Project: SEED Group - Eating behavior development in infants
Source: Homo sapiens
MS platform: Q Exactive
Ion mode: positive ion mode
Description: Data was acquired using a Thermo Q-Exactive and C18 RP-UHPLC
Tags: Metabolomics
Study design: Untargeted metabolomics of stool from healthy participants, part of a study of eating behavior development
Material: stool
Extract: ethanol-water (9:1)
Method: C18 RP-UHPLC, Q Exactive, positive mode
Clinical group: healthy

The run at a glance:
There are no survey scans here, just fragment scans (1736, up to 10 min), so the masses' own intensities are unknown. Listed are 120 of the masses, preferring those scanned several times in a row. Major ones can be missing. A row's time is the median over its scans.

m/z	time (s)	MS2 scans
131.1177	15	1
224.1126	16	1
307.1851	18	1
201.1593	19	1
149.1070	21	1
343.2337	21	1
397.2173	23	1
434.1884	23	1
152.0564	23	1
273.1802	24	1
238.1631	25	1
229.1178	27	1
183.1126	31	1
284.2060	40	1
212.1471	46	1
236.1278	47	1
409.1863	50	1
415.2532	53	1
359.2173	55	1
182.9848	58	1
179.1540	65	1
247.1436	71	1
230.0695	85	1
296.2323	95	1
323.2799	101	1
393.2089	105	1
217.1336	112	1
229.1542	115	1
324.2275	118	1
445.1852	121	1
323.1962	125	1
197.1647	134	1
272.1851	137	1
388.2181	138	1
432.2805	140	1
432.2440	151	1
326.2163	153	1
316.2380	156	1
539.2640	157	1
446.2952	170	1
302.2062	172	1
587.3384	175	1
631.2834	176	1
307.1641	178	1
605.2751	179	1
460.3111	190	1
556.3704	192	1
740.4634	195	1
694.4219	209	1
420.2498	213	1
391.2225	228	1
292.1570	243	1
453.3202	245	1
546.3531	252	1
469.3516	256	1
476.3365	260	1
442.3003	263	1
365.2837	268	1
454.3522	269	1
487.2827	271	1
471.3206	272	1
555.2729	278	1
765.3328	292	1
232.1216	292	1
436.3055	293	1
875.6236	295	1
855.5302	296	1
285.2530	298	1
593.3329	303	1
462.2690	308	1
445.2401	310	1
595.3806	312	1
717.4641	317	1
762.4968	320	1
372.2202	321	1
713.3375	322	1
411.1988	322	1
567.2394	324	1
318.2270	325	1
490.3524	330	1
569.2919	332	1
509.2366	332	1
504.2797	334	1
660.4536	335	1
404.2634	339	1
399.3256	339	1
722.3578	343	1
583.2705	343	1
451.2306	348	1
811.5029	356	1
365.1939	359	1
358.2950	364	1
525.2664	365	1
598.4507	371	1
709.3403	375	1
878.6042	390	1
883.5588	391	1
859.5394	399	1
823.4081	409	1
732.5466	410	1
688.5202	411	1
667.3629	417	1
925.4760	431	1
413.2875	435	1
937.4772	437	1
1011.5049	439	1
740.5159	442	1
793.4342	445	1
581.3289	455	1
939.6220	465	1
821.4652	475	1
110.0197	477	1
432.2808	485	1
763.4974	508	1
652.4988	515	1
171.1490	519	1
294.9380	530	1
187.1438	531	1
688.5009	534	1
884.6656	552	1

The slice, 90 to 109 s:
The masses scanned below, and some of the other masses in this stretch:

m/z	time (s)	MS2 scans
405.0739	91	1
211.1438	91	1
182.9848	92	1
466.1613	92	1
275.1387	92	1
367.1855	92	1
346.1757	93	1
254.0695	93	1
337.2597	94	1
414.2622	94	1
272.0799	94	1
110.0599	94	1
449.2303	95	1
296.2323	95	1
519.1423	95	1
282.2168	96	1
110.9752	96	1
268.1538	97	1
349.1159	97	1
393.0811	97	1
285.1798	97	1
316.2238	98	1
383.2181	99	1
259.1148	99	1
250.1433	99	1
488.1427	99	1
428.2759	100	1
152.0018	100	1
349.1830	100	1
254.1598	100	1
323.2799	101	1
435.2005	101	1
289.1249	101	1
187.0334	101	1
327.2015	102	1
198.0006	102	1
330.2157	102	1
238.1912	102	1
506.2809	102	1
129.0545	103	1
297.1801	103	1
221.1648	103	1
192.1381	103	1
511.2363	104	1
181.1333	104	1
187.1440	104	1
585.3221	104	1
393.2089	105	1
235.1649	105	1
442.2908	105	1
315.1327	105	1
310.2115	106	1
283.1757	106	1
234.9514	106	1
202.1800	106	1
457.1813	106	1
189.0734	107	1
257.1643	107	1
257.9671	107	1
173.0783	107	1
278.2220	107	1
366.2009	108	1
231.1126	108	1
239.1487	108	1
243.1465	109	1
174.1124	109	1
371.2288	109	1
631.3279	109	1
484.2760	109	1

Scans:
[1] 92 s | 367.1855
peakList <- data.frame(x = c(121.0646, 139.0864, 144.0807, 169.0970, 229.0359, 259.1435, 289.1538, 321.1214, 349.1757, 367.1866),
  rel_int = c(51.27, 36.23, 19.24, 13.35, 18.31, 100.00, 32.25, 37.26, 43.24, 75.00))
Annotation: Likely formula C18H26N2O6 ([M+H]+, ion C18H27N2O6+). Confidence 0.76.
Peak assignments: m/z 121.0646 C8H9O+; m/z 139.0864 C7H11N2O+; m/z 144.0807 C10H10N+; m/z 169.0970 C8H13N2O2+; m/z 259.1435 C15H19N2O2+; m/z 289.1538 C16H21N2O3+ loss of C2H6O3; m/z 321.1214 C16H19NO6+•; m/z 349.1757 C18H25N2O5+ loss of H2O; m/z 367.1866 precursor

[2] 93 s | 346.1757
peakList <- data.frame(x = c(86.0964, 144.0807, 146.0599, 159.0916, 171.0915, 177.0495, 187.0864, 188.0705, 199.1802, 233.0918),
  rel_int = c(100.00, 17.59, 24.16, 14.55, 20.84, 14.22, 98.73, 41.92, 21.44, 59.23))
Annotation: Likely formula C18H23N3O4 ([M+H]+, ion C18H24N3O4+). Confidence 0.87. Likely class: Carboxylic acids and derivatives.
Peak assignments: m/z 86.0964 C5H12N+; m/z 144.0807 C10H10N+; m/z 146.0599 C9H8NO+; m/z 159.0916 C10H11N2+; m/z 171.0915 C11H11N2+; m/z 187.0864 C11H11N2O+; m/z 188.0705 C11H10NO2+; m/z 233.0918 C12H13N2O3+

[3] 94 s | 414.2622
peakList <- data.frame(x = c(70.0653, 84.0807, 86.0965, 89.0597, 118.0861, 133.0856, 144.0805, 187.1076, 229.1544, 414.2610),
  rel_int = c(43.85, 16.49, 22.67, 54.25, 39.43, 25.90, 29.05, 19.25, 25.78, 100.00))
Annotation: Low-mass fragments fit 144.0805 C10H10N+, 118.0861 C5H12NO2+, 89.0597 C4H9O2+, 86.0965 C5H12N+, 84.0807 C5H10N+, 70.0653 C4H8N+. Commonly read as 89.0597 (polyethylene glycol unit), 86.0965 (leucine or isoleucine immonium), 84.0807 (lysine or pipecolate immonium), though other structures fit. No confident formula. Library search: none.

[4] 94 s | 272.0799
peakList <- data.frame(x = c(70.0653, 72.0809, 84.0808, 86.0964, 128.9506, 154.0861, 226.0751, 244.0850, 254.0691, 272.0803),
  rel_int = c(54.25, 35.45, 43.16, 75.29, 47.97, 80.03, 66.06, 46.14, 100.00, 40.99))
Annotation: Precursor loses H2O to 254.0691, CO to 244.0850, CH2O2 to 226.0751. Low-mass fragments fit 154.0861 C8H12NO2+, 86.0964 C5H12N+, 84.0808 C5H10N+, 72.0809 C4H10N+, 70.0653 C4H8N+. Commonly read as 86.0964 (leucine or isoleucine immonium), 84.0808 (lysine or pipecolate immonium), 70.0653 (proline immonium), though other structures fit. No confident formula. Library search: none.

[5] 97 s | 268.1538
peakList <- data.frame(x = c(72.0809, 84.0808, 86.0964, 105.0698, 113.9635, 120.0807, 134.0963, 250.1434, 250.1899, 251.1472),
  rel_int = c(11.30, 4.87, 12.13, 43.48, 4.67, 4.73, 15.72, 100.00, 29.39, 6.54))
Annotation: The ion is C14H22NO4+. Confidence 1.00.
Peak assignments: m/z 72.0809 C4H10N+; m/z 84.0808 C5H10N+; m/z 86.0964 C5H12N+; m/z 105.0698 C8H9+; m/z 120.0807 C8H10N+; m/z 134.0963 C9H12N+; m/z 250.1434 C14H20NO3+ loss of H2O

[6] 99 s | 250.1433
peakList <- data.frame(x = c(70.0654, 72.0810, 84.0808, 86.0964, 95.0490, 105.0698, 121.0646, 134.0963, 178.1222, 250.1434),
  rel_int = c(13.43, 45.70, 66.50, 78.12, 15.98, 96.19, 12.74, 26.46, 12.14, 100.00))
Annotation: The ion is C14H20NO3+. Confidence 1.00.
Peak assignments: m/z 70.0654 C4H8N+; m/z 72.0810 C4H10N+; m/z 84.0808 C5H10N+; m/z 86.0964 C5H12N+; m/z 95.0490 C6H7O+; m/z 105.0698 C8H9+; m/z 121.0646 C8H9O+; m/z 134.0963 C9H12N+; m/z 178.1222 C11H16NO+ loss of C3H4O2; m/z 250.1434 precursor

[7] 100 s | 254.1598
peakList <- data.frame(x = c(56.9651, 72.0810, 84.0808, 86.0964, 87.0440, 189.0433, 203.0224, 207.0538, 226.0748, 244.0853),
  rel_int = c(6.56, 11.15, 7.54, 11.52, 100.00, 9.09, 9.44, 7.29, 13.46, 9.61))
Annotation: Likely formula C10H20O6 ([M+NH4]+, ion C10H24NO6+). Confidence 0.96.
Possible structures for C10H20O6 [M+NH4]+ (probability): 2-[2-[2-(2-hydroxyethoxy)ethoxy]ethoxy]ethyl acetate, CC(=O)OCCOCCOCCOCCO (in silico), p=16%; 1,4,7,10,13-pentaoxacyclopentadecan-2-ol, OC1COCCOCCOCCOCCO1, p=4%; other, p=80%
Peak assignments: m/z 87.0440 C4H7O2+

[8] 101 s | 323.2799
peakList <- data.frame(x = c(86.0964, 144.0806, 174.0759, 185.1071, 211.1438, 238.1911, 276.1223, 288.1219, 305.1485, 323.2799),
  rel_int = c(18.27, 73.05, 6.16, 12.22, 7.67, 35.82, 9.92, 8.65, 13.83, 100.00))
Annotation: Low-mass fragments fit 86.0964 C5H12N+. Commonly read as 86.0964 (leucine or isoleucine immonium), though other structures fit. Ranked ion formulas (unconfirmed): C18H35N4O+, score 0.20. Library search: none.

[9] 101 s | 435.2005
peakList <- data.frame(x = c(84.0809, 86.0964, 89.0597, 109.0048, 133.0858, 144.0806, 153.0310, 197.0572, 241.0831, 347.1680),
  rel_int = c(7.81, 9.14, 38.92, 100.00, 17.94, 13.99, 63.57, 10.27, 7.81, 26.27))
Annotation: Low-mass fragments fit 144.0806 C10H10N+, 89.0597 C4H9O2+, 86.0964 C5H12N+, 84.0809 C5H10N+. Commonly read as 89.0597 (polyethylene glycol unit), though other structures fit. No confident formula. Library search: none.

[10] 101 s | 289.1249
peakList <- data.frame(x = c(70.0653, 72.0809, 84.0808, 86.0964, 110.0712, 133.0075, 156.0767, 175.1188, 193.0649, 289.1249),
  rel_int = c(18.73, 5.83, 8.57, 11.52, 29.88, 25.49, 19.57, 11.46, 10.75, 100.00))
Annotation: Low-mass fragments fit 156.0767 C6H10N3O2+, 86.0964 C5H12N+, 84.0808 C5H10N+, 72.0809 C4H10N+, 70.0653 C4H8N+. Commonly read as 86.0964 (leucine or isoleucine immonium), 84.0808 (lysine or pipecolate immonium), 70.0653 (proline immonium), though other structures fit. No confident formula. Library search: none.

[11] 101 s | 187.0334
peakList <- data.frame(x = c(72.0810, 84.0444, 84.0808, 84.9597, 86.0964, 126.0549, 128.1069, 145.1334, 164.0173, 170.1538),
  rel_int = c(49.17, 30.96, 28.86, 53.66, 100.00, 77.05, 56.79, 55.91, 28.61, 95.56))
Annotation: Low-mass fragments fit 84.0444 C4H6NO+. Commonly read as 84.0444 (glutamate or glutamine fragment), though other structures fit. No confident formula. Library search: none.

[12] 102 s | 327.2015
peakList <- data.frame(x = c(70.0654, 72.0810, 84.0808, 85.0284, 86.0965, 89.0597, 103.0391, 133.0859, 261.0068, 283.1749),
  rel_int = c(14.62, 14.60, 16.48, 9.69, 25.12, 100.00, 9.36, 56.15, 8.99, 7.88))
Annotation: Low-mass fragments fit 103.0391 C4H7O3+, 89.0597 C4H9O2+, 86.0965 C5H12N+, 85.0284 C4H5O2+, 84.0808 C5H10N+, 72.0810 C4H10N+, 70.0654 C4H8N+. Commonly read as 89.0597 (polyethylene glycol unit), 86.0965 (leucine or isoleucine immonium), 84.0808 (lysine or pipecolate immonium), though other structures fit. No confident formula. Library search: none.

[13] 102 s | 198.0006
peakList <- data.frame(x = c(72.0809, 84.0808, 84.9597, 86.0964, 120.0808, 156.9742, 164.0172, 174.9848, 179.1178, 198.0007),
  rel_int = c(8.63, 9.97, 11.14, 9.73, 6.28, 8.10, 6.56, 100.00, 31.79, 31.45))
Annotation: No confident formula. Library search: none.

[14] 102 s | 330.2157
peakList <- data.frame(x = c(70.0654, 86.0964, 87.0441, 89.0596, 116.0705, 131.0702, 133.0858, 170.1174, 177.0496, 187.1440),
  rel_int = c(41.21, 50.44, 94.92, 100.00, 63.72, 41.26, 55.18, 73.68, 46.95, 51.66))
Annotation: Low-mass fragments fit 170.1174 C9H16NO2+, 116.0705 C5H10NO2+, 89.0596 C4H9O2+, 87.0441 C4H7O2+, 86.0964 C5H12N+, 70.0654 C4H8N+. Commonly read as 89.0596 (polyethylene glycol unit), 86.0964 (leucine or isoleucine immonium), 70.0654 (proline immonium), though other structures fit. No confident formula. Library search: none.

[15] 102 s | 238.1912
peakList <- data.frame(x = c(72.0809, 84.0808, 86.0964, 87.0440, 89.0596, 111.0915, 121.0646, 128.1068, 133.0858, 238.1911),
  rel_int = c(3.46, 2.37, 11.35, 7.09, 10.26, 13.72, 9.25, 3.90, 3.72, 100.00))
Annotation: The ion is C13H24N3O+. Another ion of the same compound would help confirm this. Confidence 0.92.
Peak assignments: m/z 72.0809 C4H10N+; m/z 84.0808 C5H10N+; m/z 86.0964 C5H12N+; m/z 111.0915 C6H11N2+; m/z 121.0646 C8H9O+; m/z 128.1068 C7H14NO+; m/z 238.1911 precursor

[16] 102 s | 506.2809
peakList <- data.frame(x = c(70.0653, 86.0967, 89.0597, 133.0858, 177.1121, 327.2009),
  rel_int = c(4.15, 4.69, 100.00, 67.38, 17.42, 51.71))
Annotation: Likely formula C20H40O13 ([M+NH4]+, ion C20H44NO13+). Confidence 0.96. Likely class: Organooxygen compounds.
Possible structures for C20H40O13 [M+NH4]+ (probability): OCCOCCOCCOCCOCCOCCOCCOC1OC(CO)C(O)C(O)C1O (in silico), p=20%; other, p=80%
Peak assignments: m/z 89.0597 C4H9O2+; m/z 177.1121 C8H17O4+; m/z 327.2009 C14H31O8+

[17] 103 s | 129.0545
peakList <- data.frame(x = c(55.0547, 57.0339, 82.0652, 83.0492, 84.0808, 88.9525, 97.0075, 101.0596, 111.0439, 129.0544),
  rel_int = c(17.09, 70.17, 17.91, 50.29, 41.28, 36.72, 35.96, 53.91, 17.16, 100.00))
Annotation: Precursor loses H2O to 111.0439, CO to 101.0596, CH2O2 to 83.0492, C2H2O3 to 55.0547. Low-mass fragments fit 111.0439 C6H7O2+, 101.0596 C5H9O2+, 83.0492 C5H7O+, 57.0339 C3H5O+, 55.0547 C4H7+. No confident formula. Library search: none.

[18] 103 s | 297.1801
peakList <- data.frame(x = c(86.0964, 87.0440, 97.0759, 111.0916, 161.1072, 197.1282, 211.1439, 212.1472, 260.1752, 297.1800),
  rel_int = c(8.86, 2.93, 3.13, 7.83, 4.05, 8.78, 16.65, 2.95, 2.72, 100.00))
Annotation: Best ion formula, uncertain: C15H25N2O4+. Confidence 0.57.
Peak assignments: m/z 86.0964 C5H12N+; m/z 87.0440 C4H7O2+; m/z 97.0759 C5H9N2+; m/z 111.0916 C6H11N2+; m/z 161.1072 C10H13N2+; m/z 197.1282 C10H17N2O2+; m/z 211.1439 C11H19N2O2+ loss of C4H6O2; m/z 297.1800 precursor

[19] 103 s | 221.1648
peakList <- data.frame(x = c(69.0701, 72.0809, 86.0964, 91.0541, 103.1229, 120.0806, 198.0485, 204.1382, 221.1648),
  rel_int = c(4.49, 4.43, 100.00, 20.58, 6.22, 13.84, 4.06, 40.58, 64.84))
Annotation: The ion is C13H21N2O+. Confidence 0.99. Likely class: Benzene and substituted derivatives.
Peak assignments: m/z 69.0701 C5H9+; m/z 72.0809 C4H10N+; m/z 86.0964 C5H12N+; m/z 91.0541 C7H7+; m/z 103.1229 C5H15N2+; m/z 120.0806 C8H10N+; m/z 204.1382 C13H18NO+ loss of NH3; m/z 221.1648 precursor

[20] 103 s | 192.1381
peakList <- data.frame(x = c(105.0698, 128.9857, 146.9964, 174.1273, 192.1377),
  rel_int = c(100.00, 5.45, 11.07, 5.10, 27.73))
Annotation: The ion is C12H18NO+. Confidence 1.00. Likely class: Benzene and substituted derivatives.
Peak assignments: m/z 105.0698 C8H9+ loss of C4H9NO; m/z 174.1273 C12H16N+ loss of H2O; m/z 192.1377 precursor

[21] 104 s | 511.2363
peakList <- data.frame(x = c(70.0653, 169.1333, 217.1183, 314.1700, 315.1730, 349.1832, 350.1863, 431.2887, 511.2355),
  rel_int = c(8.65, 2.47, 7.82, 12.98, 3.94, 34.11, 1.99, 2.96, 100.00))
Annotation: Comes out with scan 16, and the two masses fit one molecule, C20H40O13, as [M+NH4]+ there and [M+Na]+ here. Without that clue: Precursor loses C6H10O5 to 349.1832. Low-mass fragments fit 169.1333 C9H17N2O+, 70.0653 C4H8N+. Commonly read as 70.0653 (proline immonium), though other structures fit. No confident formula. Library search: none.

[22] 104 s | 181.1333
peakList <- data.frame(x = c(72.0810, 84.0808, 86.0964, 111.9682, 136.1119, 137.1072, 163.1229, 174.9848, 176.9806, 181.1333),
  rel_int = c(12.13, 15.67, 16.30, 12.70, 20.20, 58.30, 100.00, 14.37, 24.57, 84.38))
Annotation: The ion is C10H17N2O+. Confidence 0.99.
Peak assignments: m/z 72.0810 C4H10N+; m/z 84.0808 C5H10N+ loss of C5H7NO; m/z 86.0964 C5H12N+ loss of C5H5NO; m/z 136.1119 C9H14N+ loss of CH3NO; m/z 137.1072 C8H13N2+ loss of C2H4O; m/z 163.1229 C10H15N2+ loss of H2O; m/z 181.1333 precursor

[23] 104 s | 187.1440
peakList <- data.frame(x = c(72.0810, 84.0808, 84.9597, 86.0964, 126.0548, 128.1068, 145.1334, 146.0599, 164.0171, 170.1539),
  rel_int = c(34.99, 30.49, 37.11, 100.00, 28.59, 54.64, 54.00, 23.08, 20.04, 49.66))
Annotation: [M+H]+ of C9H18N2O2, probably N-(5-acetamidopentyl)acetamide, CC(=O)NCCCCCNC(C)=O. Confidence 0.72. Likely class: Carboxylic acids and derivatives.
Possible structures for C9H18N2O2 [M+H]+ (probability): N-(5-acetamidopentyl)acetamide, CC(=O)NCCCCCNC(C)=O, p=72%; other, p=28%
Peak assignments: m/z 72.0810 C4H10N+; m/z 84.0808 C5H10N+; m/z 86.0964 C5H12N+; m/z 128.1068 C7H14NO+ loss of C2H5NO; m/z 145.1334 C7H17N2O+ loss of C2H2O

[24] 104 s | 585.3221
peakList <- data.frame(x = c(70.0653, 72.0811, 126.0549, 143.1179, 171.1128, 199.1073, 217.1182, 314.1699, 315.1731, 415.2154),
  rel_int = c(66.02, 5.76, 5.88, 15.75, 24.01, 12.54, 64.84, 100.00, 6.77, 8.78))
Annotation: Likely formula C26H44N6O9 ([M+H]+, ion C26H45N6O9+). Confidence 0.99. Likely class: Polypeptides.
Peak assignments: m/z 70.0653 C4H8N+; m/z 72.0811 C4H10N+; m/z 126.0549 C6H8NO2+; m/z 143.1179 C7H15N2O+; m/z 171.1128 C8H15N2O2+; m/z 199.1073 C9H15N2O3+; m/z 217.1182 C9H17N2O4+; m/z 314.1699 C14H24N3O5+; m/z 415.2154 C13H31N6O9+

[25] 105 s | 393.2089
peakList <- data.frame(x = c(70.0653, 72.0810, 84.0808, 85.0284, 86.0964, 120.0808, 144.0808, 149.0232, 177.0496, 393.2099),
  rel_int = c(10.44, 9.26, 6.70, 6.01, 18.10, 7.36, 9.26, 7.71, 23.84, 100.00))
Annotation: Low-mass fragments fit 144.0808 C10H10N+, 120.0808 C8H10N+, 86.0964 C5H12N+, 85.0284 C4H5O2+, 84.0808 C5H10N+, 72.0810 C4H10N+, 70.0653 C4H8N+. Commonly read as 120.0808 (phenylalanine immonium), 86.0964 (leucine or isoleucine immonium), 84.0808 (lysine or pipecolate immonium), though other structures fit. No confident formula. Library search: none.

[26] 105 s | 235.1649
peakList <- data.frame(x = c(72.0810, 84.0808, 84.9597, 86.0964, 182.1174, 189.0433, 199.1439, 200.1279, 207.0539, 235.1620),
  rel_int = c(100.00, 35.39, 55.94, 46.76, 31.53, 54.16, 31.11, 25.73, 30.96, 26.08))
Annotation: The ion is C10H23N2O4+. Confidence 0.92.
Peak assignments: m/z 72.0810 C4H10N+; m/z 84.0808 C5H10N+; m/z 86.0964 C5H12N+; m/z 182.1174 C10H16NO2+ loss of 2 H2O + NH3; m/z 199.1439 C10H19N2O2+ loss of 2 H2O; m/z 200.1279 C10H18NO3+ loss of H2O + NH3

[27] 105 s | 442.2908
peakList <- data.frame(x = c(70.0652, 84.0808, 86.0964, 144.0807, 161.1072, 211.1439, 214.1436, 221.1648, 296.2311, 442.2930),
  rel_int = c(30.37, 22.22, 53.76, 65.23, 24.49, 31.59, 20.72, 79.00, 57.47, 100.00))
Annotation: Low-mass fragments fit 161.1072 C10H13N2+, 144.0807 C10H10N+, 86.0964 C5H12N+, 84.0808 C5H10N+, 70.0652 C4H8N+. Commonly read as 86.0964 (leucine or isoleucine immonium), 84.0808 (lysine or pipecolate immonium), 70.0652 (proline immonium), though other structures fit. No confident formula. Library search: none.

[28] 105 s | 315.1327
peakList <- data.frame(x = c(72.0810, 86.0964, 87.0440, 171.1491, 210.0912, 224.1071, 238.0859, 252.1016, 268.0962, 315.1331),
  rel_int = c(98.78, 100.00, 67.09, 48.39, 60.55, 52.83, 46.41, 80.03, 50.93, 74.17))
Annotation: Reads as metal adduct ion. Confidence 0.50.

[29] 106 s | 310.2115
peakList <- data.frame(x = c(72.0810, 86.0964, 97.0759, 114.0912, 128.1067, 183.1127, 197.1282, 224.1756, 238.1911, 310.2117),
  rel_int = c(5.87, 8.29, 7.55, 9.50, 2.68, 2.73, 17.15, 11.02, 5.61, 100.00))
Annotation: Best ion formula, uncertain: C16H28N3O3+. A better scan would help confirm this. Confidence 0.67.
Peak assignments: m/z 72.0810 C4H10N+; m/z 86.0964 C5H12N+; m/z 97.0759 C5H9N2+; m/z 114.0912 C6H12NO+; m/z 128.1067 C7H14NO+; m/z 183.1127 C9H15N2O2+; m/z 197.1282 C10H17N2O2+; m/z 224.1756 C12H22N3O+ loss of C4H6O2; m/z 238.1911 C13H24N3O+ loss of C3H4O2; m/z 310.2117 precursor

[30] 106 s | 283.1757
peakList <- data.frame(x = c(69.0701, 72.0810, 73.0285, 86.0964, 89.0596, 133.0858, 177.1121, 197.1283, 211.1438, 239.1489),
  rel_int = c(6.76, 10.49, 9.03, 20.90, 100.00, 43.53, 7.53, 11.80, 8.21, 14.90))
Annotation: Low-mass fragments fit 89.0596 C4H9O2+, 86.0964 C5H12N+, 73.0285 C3H5O2+, 72.0810 C4H10N+, 69.0701 C5H9+. Commonly read as 89.0596 (polyethylene glycol unit), 86.0964 (leucine or isoleucine immonium), though other structures fit. Ranked ion formulas (unconfirmed): C13H23N4O3+, score 0.49. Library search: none.

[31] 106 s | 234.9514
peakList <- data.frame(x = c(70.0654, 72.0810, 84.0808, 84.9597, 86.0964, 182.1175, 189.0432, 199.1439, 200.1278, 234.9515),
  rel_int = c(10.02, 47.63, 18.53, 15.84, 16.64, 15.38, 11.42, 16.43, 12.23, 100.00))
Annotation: No confident formula. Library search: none.

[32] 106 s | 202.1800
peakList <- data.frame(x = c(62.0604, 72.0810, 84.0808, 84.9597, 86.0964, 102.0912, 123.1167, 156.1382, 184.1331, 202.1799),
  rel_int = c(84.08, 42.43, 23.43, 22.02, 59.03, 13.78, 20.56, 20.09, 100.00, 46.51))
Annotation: Likely formula C11H23NO2 ([M+H]+, ion C11H24NO2+). Confidence 0.81.
Possible structures for C11H23NO2 [M+H]+ (probability): 4-Hydroxy-1-(2-hydroxyethyl)-2,2,6,6-tetramethylpiperidine, CC1(C)CC(O)CC(C)(C)N1CCO, p=16%; N-(2-hydroxyethyl)nonanamide, CCCCCCCCC(=O)NCCO, p=7%; other, p=77%
Peak assignments: m/z 62.0604 C2H8NO+; m/z 72.0810 C4H10N+; m/z 84.0808 C5H10N+; m/z 86.0964 C5H12N+; m/z 102.0912 C5H12NO+; m/z 123.1167 C9H15+; m/z 156.1382 C9H18NO+ loss of C2H6O; m/z 202.1799 precursor

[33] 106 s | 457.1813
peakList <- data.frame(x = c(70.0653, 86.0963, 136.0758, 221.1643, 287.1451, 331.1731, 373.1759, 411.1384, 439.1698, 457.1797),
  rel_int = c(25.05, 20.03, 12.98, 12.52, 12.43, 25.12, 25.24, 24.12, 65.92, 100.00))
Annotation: Low-mass fragments fit 136.0758 C8H10NO+, 86.0963 C5H12N+, 70.0653 C4H8N+. Commonly read as 136.0758 (tyrosine immonium), 86.0963 (leucine or isoleucine immonium), 70.0653 (proline immonium), though other structures fit. No confident formula. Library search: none.

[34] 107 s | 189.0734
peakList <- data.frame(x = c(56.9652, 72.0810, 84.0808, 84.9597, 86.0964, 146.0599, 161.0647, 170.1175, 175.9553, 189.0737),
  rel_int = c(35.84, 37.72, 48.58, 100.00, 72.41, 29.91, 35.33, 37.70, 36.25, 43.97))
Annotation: Low-mass fragments fit 84.0808 C5H10N+. Commonly read as 84.0808 (lysine or pipecolate immonium), though other structures fit. No confident formula. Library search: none.

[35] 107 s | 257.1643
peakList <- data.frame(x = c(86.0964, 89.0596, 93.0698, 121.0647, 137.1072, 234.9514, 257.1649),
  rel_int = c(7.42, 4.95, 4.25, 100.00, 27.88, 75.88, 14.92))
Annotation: The ion is C16H21N2O+. A better scan would help confirm this. Confidence 0.97.
Peak assignments: m/z 86.0964 C5H12N+; m/z 93.0698 C7H9+; m/z 121.0647 C8H9O+; m/z 137.1072 C8H13N2+; m/z 257.1649 precursor

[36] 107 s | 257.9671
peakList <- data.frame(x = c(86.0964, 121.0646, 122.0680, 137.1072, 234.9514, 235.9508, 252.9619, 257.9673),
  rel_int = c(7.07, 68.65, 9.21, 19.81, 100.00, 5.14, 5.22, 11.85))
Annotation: No confident formula. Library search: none.

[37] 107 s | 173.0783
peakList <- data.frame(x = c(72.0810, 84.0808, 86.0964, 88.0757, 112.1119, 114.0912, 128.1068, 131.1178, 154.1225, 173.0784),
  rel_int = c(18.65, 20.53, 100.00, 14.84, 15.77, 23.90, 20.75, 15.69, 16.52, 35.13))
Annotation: No confident formula. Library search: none.

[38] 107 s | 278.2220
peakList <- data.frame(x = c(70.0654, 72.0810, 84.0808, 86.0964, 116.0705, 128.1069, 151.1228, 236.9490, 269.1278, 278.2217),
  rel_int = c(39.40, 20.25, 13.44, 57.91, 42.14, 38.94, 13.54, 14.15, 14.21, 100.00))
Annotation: Low-mass fragments fit 151.1228 C9H15N2+, 128.1069 C7H14NO+, 86.0964 C5H12N+, 84.0808 C5H10N+, 72.0810 C4H10N+, 70.0654 C4H8N+. Commonly read as 86.0964 (leucine or isoleucine immonium), 84.0808 (lysine or pipecolate immonium), 70.0654 (proline immonium), though other structures fit. No confident formula. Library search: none.

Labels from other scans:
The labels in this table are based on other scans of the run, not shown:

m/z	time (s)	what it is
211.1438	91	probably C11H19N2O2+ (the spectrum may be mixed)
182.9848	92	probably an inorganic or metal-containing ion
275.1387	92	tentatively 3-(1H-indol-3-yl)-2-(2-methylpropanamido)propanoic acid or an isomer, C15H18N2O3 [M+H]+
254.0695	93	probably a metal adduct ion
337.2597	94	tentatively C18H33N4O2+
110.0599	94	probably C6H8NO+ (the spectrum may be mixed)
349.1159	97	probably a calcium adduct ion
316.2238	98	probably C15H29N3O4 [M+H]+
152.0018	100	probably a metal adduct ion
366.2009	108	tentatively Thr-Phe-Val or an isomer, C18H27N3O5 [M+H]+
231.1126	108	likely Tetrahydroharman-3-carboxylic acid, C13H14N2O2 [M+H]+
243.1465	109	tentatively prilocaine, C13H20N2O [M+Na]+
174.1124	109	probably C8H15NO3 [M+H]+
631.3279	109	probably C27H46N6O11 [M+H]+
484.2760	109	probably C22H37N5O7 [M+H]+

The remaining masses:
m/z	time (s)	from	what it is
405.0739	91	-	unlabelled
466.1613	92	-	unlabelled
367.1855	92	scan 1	probably C18H26N2O6 [M+H]+
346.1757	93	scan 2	probably C18H23N3O4 [M+H]+
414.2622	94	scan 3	unlabelled
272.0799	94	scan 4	unlabelled
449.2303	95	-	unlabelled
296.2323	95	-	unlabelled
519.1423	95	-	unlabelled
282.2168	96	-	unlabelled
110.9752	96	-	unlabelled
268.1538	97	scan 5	C14H22NO4+
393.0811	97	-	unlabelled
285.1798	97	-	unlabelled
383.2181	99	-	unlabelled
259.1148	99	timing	probably [M+Na]+ of the molecule that gives 254.1598 (C10H20O6)
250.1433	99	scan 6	C14H20NO3+
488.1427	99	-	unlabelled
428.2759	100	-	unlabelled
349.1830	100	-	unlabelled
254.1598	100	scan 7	probably C10H20O6 [M+NH4]+
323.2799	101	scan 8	unlabelled
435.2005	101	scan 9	unlabelled
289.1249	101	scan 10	unlabelled
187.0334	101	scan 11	unlabelled
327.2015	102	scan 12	unlabelled
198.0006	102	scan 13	unlabelled
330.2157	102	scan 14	unlabelled
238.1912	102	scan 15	probably C13H24N3O+
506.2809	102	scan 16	probably C20H40O13 [M+NH4]+
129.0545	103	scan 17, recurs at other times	unlabelled (perhaps background, or a peak's tail)
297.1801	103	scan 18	tentatively C15H25N2O4+
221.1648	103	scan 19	C13H21N2O+
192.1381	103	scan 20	C12H18NO+
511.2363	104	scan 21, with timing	probably [M+Na]+ of the molecule that gives 506.2809 (C20H40O13)
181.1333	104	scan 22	C10H17N2O+
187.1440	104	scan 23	likely N-(5-acetamidopentyl)acetamide, C9H18N2O2 [M+H]+
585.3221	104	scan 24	probably C26H44N6O9 [M+H]+
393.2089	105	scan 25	unlabelled
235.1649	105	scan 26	C10H23N2O4+
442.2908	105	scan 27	unlabelled
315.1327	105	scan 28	probably a metal adduct ion
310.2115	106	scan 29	tentatively C16H28N3O3+
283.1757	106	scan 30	unlabelled
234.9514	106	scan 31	unlabelled
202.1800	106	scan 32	probably C11H23NO2 [M+H]+
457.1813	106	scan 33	unlabelled
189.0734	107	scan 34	unlabelled
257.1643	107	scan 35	probably C16H21N2O+
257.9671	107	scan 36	unlabelled
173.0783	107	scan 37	unlabelled
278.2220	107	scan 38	unlabelled
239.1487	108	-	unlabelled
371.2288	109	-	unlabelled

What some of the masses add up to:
- At 100 s, 2 masses probably come from one molecule, C10H20O6: 254.1598 [M+NH4]+ and 259.1148 [M+Na]+.
- At 102 s, 2 masses probably come from one molecule, C20H40O13: 506.2809 [M+NH4]+ and 511.2363 [M+Na]+.